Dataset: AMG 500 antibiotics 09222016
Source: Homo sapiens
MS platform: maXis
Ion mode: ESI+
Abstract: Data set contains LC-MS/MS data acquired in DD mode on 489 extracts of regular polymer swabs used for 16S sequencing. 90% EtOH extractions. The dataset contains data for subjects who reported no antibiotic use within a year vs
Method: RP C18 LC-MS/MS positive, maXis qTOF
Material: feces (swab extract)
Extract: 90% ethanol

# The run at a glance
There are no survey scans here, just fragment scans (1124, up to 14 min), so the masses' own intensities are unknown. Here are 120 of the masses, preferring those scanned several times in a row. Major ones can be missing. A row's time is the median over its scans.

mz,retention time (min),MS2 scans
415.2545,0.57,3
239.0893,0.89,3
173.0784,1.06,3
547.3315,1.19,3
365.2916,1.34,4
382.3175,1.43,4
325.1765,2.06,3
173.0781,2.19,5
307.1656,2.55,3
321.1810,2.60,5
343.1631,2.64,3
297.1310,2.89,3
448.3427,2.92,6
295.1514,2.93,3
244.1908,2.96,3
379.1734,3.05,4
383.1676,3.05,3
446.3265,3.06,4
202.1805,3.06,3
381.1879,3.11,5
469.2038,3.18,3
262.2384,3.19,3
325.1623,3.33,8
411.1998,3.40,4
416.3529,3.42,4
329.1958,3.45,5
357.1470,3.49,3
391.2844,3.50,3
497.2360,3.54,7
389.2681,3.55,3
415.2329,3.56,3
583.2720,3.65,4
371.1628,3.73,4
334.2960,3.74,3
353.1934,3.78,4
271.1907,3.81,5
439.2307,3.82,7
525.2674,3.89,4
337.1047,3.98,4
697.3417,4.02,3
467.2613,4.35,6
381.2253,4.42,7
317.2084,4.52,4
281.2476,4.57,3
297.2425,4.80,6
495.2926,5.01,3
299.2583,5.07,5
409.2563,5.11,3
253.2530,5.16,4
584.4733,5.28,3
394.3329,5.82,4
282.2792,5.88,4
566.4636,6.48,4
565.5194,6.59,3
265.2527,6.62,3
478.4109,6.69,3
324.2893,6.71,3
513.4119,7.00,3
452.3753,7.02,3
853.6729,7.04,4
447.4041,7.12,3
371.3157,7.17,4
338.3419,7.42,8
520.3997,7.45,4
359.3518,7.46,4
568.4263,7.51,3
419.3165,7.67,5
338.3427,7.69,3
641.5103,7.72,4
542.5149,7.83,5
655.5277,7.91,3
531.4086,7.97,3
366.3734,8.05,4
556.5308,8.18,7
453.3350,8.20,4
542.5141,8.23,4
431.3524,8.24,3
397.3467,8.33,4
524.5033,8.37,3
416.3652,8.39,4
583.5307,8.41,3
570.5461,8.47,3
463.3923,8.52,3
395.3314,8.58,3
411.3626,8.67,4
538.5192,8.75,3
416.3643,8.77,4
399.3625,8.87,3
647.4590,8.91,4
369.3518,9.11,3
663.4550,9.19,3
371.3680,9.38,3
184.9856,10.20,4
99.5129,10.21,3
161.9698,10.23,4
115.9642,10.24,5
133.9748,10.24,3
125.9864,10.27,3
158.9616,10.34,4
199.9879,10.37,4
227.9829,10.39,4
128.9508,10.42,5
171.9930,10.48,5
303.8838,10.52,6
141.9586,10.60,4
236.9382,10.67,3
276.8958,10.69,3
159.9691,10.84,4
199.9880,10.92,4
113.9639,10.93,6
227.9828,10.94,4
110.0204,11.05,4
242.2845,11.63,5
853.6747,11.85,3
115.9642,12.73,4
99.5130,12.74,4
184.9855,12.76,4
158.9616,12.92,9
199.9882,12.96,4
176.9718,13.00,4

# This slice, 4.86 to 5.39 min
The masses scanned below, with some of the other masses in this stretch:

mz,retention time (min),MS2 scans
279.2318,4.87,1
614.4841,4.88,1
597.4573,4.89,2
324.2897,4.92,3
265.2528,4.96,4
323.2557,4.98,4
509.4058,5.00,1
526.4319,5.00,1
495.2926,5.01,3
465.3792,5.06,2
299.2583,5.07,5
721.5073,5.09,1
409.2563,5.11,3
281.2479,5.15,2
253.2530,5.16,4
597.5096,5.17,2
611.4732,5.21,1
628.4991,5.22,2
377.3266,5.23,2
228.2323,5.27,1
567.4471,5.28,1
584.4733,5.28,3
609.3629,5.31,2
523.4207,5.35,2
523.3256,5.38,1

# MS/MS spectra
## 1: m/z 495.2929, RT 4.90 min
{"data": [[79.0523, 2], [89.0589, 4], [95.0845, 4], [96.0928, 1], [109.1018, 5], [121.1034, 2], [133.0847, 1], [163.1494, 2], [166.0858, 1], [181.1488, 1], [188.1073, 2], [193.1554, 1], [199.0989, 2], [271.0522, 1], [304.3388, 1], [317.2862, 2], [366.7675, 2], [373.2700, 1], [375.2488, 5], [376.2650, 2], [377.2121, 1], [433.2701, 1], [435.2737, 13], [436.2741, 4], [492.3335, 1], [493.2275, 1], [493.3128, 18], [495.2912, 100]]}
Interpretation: Best ion formula, uncertain: C25H44NaO8+. A better scan would help confirm this.

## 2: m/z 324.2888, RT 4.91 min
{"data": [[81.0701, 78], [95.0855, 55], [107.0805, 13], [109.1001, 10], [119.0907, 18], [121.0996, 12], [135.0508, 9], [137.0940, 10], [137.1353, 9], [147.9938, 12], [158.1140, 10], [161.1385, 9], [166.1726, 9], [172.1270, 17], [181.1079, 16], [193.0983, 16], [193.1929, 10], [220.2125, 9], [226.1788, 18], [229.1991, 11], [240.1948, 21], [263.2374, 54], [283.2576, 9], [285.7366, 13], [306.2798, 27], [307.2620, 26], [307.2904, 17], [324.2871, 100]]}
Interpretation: Ranked ion formulas (unconfirmed): C20H38NO2+, score 0.69. If right, neutral C20H37NO2, [M+H]+. Assuming C20H38NO2+: peaks explained: 306.2798 C20H36NO+, 263.2374 C18H31O+, 95.0855 C7H11+, 81.0701 C6H9+. Neutral losses: NH3 to 307.2620, H2O to 306.2798.

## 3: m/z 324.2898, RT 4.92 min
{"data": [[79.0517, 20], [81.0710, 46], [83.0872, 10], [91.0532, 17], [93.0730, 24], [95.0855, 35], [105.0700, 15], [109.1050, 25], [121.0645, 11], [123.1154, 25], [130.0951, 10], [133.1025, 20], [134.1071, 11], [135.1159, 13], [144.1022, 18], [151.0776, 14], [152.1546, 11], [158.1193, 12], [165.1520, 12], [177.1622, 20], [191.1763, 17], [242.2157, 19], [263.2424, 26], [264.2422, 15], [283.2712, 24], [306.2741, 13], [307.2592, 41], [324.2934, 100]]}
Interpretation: Small ions: 144.1022 C7H14NO2+, 105.0700 C8H9+, 95.0855 C7H11+.

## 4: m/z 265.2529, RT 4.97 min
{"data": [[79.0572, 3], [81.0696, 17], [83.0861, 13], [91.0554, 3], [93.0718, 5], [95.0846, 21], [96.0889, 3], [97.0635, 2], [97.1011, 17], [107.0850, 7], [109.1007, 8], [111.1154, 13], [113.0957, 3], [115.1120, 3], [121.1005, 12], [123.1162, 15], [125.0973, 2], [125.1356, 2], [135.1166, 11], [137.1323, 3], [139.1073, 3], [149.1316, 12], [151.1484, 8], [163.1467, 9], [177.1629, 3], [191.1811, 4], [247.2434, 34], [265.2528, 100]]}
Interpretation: Ion formula C18H33O+; adduct and structure open. A better scan would help confirm this.
Peak formulas, by exact mass: m/z 81.0696 C6H9+ (loss of C12H24O) | m/z 83.0861 C6H11+ (loss of C12H22O) | m/z 91.0554 C7H7+ | m/z 97.1011 C7H13+ (loss of C11H20O) | m/z 107.0850 C8H11+ (loss of C10H22O) | m/z 109.1007 C8H13+ (loss of C10H20O) | m/z 113.0957 C7H13O+ (loss of C11H20) | m/z 115.1120 C7H15O+ (loss of C11H18) | m/z 121.1005 C9H13+ (loss of C9H20O) | m/z 123.1162 C9H15+ (loss of C9H18O) | m/z 125.0973 C8H13O+ (loss of C10H20) | m/z 135.1166 C10H15+ (loss of C8H18O) | m/z 137.1323 C10H17+ (loss of C8H16O) | m/z 151.1484 C11H19+ (loss of C7H14O) | m/z 247.2434 C18H31+ (loss of H2O) | m/z 265.2528 precursor

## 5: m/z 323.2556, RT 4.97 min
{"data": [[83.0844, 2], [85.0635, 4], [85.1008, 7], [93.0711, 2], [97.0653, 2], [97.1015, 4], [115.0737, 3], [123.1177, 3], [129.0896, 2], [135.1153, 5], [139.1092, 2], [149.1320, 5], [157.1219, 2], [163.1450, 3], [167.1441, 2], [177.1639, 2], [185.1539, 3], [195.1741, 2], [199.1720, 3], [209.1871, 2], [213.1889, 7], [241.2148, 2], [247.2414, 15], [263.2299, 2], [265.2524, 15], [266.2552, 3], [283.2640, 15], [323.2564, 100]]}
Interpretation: Best ion formula, uncertain: C18H36NaO3+.
Peak formulas, by exact mass: m/z 85.1008 C6H13+ | m/z 97.0653 C6H9O+ | m/z 97.1015 C7H13+ | m/z 123.1177 C9H15+ | m/z 139.1092 C7H16NaO+ (loss of C11H20O2) | m/z 149.1320 C11H17+ | m/z 157.1219 C9H17O2+ (loss of C9H19NaO) | m/z 167.1441 C11H19O+ | m/z 177.1639 C13H21+ | m/z 185.1539 C11H21O2+ (loss of C7H15NaO) | m/z 195.1741 C13H23O+ | m/z 209.1871 C12H26NaO+ (loss of C6H10O2) | m/z 265.2524 C18H33O+ | m/z 283.2640 C18H35O2+ (loss of HNaO) | m/z 323.2564 precursor

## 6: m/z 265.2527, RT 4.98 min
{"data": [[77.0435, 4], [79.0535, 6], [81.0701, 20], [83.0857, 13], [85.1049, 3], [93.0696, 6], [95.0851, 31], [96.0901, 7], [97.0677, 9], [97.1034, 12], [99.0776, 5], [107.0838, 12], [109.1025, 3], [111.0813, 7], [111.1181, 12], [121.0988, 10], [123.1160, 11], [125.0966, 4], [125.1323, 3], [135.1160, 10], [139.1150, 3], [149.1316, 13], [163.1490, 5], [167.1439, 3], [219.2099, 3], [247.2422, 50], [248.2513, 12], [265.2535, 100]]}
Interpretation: Ion formula C18H33O+; adduct and structure open. A better scan would help confirm this.
Peak formulas, by exact mass: m/z 79.0535 C6H7+ (loss of C12H26O) | m/z 81.0701 C6H9+ (loss of C12H24O) | m/z 83.0857 C6H11+ (loss of C12H22O) | m/z 93.0696 C7H9+ (loss of C11H24O) | m/z 95.0851 C7H11+ (loss of C11H22O) | m/z 111.0813 C7H11O+ (loss of C11H22) | m/z 125.0966 C8H13O+ (loss of C10H20) | m/z 125.1323 C9H17+ (loss of C9H16O) | m/z 163.1490 C12H19+ (loss of C6H14O) | m/z 167.1439 C11H19O+ (loss of C7H14) | m/z 247.2422 C18H31+ (loss of H2O) | m/z 265.2535 precursor

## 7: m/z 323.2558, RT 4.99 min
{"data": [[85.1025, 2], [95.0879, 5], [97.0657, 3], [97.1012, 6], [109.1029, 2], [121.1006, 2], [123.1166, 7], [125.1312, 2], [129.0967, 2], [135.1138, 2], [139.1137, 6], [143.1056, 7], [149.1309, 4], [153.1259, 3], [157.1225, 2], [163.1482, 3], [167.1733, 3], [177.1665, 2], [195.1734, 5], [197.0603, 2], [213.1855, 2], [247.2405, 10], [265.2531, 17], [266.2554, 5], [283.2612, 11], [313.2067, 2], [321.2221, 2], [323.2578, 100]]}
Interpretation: Best ion formula, uncertain: C18H36NaO3+.

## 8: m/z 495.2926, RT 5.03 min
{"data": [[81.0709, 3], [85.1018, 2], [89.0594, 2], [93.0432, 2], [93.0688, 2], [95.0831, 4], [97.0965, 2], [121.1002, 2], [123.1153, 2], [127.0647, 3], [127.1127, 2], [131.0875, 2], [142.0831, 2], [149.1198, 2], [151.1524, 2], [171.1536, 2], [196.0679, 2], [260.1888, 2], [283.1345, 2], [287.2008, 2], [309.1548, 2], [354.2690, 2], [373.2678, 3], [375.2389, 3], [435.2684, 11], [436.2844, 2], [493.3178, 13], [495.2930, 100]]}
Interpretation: Best ion formula, uncertain: C25H44NaO8+.

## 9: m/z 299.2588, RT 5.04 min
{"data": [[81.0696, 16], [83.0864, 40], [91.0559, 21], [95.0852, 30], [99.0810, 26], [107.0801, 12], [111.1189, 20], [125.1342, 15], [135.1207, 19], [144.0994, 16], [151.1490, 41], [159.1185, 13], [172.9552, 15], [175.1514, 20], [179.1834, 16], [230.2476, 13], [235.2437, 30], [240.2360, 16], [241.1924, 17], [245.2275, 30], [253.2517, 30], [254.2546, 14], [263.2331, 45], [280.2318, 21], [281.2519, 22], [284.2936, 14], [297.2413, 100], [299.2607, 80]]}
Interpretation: Neutral losses: 3 H2O to 245.2275, CH2O2 + H2O to 235.2437. Small ions: 99.0810 C6H11O+, 95.0852 C7H11+, 81.0696 C6H9+.

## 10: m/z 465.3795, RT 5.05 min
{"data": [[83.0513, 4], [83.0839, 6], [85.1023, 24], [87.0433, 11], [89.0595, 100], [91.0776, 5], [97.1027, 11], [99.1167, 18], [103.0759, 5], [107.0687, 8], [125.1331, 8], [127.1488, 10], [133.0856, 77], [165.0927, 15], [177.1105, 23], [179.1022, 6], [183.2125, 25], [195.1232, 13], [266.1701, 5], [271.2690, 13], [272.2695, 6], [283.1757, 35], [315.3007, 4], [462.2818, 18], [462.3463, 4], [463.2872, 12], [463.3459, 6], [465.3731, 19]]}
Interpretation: C25H53O7+; most likely C25H52O7 as [M+H]+. No structure assigned. Class: Organooxygen compounds. A better scan would help confirm this.
Peak formulas, by exact mass: m/z 87.0433 C4H7O2+ | m/z 99.1167 C7H15+ | m/z 103.0759 C5H11O2+ | m/z 125.1331 C9H17+ | m/z 127.1488 C9H19+ | m/z 195.1232 C8H19O5+ | m/z 283.1757 C12H27O7+ (loss of C13H26)
Possible structures for C25H52O7 [M+H]+ (probability): CCCCCCCCCCCCCOCCOCCOCCOCCOCCOCCO 0.27 | CC(C)CCCCCCCCCCOCCOCCOCCOCCOCCOCCO 0.04 | something else 0.69

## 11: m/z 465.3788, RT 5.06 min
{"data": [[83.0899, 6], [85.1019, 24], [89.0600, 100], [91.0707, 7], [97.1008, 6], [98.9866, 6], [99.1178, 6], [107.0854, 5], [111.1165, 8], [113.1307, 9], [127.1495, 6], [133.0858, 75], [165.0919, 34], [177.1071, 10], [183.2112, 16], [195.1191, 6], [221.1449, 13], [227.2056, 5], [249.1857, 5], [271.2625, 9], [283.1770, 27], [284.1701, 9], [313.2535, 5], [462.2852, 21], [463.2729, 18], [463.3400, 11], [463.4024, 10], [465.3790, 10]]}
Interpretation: C25H53O7+; most likely C25H52O7 as [M+H]+. No structure assigned. Class: Organooxygen compounds. A better scan would help confirm this.
Peak formulas, by exact mass: m/z 85.1019 C6H13+ | m/z 97.1008 C7H13+ | m/z 99.1178 C7H15+ | m/z 107.0854 C8H11+ | m/z 111.1165 C8H15+ | m/z 165.0919 C10H13O2+ | m/z 183.2112 C13H27+ | m/z 249.1857 C16H25O2+ | m/z 465.3790 precursor

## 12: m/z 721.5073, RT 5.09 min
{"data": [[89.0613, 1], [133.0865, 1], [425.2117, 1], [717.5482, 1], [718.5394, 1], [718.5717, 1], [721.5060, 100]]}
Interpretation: Ion formula C36H74NaO12+; adduct and structure open. This ion alone may not settle the call.

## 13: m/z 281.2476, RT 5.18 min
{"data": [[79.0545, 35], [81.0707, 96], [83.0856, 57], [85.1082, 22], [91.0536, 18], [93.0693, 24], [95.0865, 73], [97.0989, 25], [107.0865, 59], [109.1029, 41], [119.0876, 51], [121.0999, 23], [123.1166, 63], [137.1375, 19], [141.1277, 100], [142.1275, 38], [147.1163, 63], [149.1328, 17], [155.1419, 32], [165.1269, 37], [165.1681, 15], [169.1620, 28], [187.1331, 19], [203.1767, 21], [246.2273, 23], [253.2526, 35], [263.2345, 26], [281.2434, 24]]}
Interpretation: Ion formula C18H33O2+; adduct and structure open.
Peak formulas, by exact mass: m/z 79.0545 C6H7+ | m/z 81.0707 C6H9+ | m/z 83.0856 C6H11+ (loss of C12H22O2) | m/z 91.0536 C7H7+ | m/z 93.0693 C7H9+ (loss of C11H24O2) | m/z 95.0865 C7H11+ (loss of C11H22O2) | m/z 107.0865 C8H11+ (loss of C10H22O2) | m/z 123.1166 C9H15+ (loss of C9H18O2) | m/z 141.1277 C9H17O+ (loss of C9H16O) | m/z 147.1163 C11H15+ | m/z 149.1328 C11H17+ (loss of C7H16O2) | m/z 165.1269 C11H17O+ (loss of C7H16O) | m/z 253.2526 C17H33O+ (loss of CO)

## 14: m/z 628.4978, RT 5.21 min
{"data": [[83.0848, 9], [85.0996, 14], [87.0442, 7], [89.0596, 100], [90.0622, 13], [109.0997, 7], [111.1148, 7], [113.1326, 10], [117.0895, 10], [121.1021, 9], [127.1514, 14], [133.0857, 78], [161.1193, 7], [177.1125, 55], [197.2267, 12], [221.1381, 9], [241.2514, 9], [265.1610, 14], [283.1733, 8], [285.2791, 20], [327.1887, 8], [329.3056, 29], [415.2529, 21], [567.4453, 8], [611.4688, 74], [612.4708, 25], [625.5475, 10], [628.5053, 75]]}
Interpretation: Small ions: 133.0857 C6H13O3+, 113.1326 C8H17+, 89.0596 C4H9O2+, 87.0442 C4H7O2+.

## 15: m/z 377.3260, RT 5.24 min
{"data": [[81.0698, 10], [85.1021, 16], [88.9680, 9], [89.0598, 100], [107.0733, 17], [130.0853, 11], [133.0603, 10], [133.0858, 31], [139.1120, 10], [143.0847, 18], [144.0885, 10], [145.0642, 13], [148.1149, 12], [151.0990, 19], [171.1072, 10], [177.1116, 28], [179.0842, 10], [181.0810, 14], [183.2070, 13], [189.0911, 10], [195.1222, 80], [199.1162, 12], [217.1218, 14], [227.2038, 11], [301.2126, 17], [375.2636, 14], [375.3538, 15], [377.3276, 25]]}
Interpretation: C21H45O5+; most likely C21H44O5 as [M+H]+. No structure assigned. Class: Organooxygen compounds.
Peak formulas, by exact mass: m/z 81.0698 C6H9+ | m/z 85.1021 C6H13+ | m/z 139.1120 C9H15O+ | m/z 195.1222 C8H19O5+ (loss of C13H26) | m/z 377.3276 precursor
Possible structures for C21H44O5 [M+H]+ (probability): 2-[2-[2-(2-tridecoxyethoxy)ethoxy]ethoxy]ethanol, CCCCCCCCCCCCCOCCOCCOCCOCCO 0.39 | 2-[2-[2-[2-(11-methyldodecoxy)ethoxy]ethoxy]ethoxy]ethanol, CC(C)CCCCCCCCCCOCCOCCOCCOCCO 0.05 | 2-[2-[2-(2-tridecan-7-yloxyethoxy)ethoxy]ethoxy]ethanol, CCCCCCC(CCCCCC)OCCOCCOCCOCCO 0.04 | 2-[2-[2-(2-tridecan-6-yloxyethoxy)ethoxy]ethoxy]ethanol, CCCCCCCC(CCCCC)OCCOCCOCCOCCO 0.04 | 2-[2-[2-(2-tridecan-5-yloxyethoxy)ethoxy]ethoxy]ethanol, CCCCCCCCC(CCCC)OCCOCCOCCOCCO 0.03 | something else 0.45

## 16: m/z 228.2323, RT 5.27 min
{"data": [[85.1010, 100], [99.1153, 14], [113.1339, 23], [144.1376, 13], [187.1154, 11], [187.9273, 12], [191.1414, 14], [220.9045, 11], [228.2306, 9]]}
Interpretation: C14H30NO+; most likely C14H29NO as [M+H]+. No structure assigned.
Peak formulas, by exact mass: m/z 85.1010 C6H13+ (loss of C8H17NO) | m/z 144.1376 C8H18NO+ (loss of C6H12) | m/z 228.2306 precursor
Possible structures for C14H29NO [M+H]+ (probability): Tetradecanamide, CCCCCCCCCCCCCC(N)=O 0.30 | something else 0.70

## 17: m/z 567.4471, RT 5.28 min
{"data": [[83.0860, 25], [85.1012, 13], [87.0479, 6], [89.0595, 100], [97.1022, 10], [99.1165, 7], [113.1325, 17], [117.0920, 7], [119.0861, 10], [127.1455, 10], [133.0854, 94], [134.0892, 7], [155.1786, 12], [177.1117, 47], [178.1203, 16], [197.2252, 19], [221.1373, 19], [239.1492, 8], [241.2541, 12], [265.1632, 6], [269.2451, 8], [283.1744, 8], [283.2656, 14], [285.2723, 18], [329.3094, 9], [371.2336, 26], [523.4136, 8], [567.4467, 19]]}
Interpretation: C30H63O9+; most likely C30H62O9 as [M+H]+. No structure assigned. Class: Organooxygen compounds.
Peak formulas, by exact mass: m/z 83.0860 C6H11+ | m/z 85.1012 C6H13+ | m/z 89.0595 C4H9O2+ | m/z 97.1022 C7H13+ | m/z 99.1165 C7H15+ | m/z 113.1325 C8H17+ | m/z 117.0920 C6H13O2+ | m/z 119.0861 C9H11+ | m/z 133.0854 C6H13O3+ | m/z 177.1117 C8H17O4+ | m/z 239.1492 C10H23O6+ | m/z 567.4467 precursor
Possible structures for C30H62O9 [M+H]+ (probability): CCCCCCCCCCCCCCOCCOCCOCCOCCOCCOCCOCCOCCO 0.49 | something else 0.51

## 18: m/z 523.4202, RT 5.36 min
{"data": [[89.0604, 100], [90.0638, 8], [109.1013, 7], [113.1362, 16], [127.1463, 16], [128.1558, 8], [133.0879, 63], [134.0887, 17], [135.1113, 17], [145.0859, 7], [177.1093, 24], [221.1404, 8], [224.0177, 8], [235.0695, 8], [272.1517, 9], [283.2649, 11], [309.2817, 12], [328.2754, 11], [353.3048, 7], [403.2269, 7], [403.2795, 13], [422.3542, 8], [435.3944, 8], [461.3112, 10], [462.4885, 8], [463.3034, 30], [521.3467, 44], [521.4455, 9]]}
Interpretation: Best ion formula, uncertain: C28H59O8+.

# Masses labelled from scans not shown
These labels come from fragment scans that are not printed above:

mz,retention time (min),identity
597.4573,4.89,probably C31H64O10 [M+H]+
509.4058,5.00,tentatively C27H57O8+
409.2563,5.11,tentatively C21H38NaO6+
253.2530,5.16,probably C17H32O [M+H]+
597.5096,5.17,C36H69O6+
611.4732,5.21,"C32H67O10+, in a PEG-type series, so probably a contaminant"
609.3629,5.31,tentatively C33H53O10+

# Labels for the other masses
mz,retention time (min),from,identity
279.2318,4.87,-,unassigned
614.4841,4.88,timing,probably [M+NH4]+ of the molecule that gives 597.4573 (C31H64O10)
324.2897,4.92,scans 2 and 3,unassigned
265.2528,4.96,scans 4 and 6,probably C18H33O+
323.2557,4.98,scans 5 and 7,tentatively C18H36NaO3+
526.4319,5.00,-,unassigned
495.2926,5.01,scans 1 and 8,tentatively C25H44NaO8+
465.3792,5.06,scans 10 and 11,probably C25H52O7 [M+H]+
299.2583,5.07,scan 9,unassigned
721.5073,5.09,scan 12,probably C36H74NaO12+
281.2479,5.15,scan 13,C18H33O2+
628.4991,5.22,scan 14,unassigned
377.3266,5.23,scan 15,probably C21H44O5 [M+H]+
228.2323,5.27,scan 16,probably C14H29NO [M+H]+
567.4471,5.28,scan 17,"probably C30H62O9 [M+H]+, in a PEG-type series, so probably a contaminant"
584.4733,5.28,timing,"probably [M+NH4]+ of the molecule that gives 567.4471 (C30H62O9), in a PEG-type series, so probably a contaminant"
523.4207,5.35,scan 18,"tentatively C28H59O8+, in a PEG-type series, so probably a contaminant"
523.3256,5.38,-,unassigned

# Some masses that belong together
- At 4.89 min, 2 masses probably come from one molecule, C31H64O10: 597.4573 [M+H]+ and 614.4841 [M+NH4]+.
- At 5.28 min, 2 masses probably come from one molecule, C30H62O9, in a PEG-type series, so probably a contaminant: 567.4471 [M+H]+ and 584.4733 [M+NH4]+.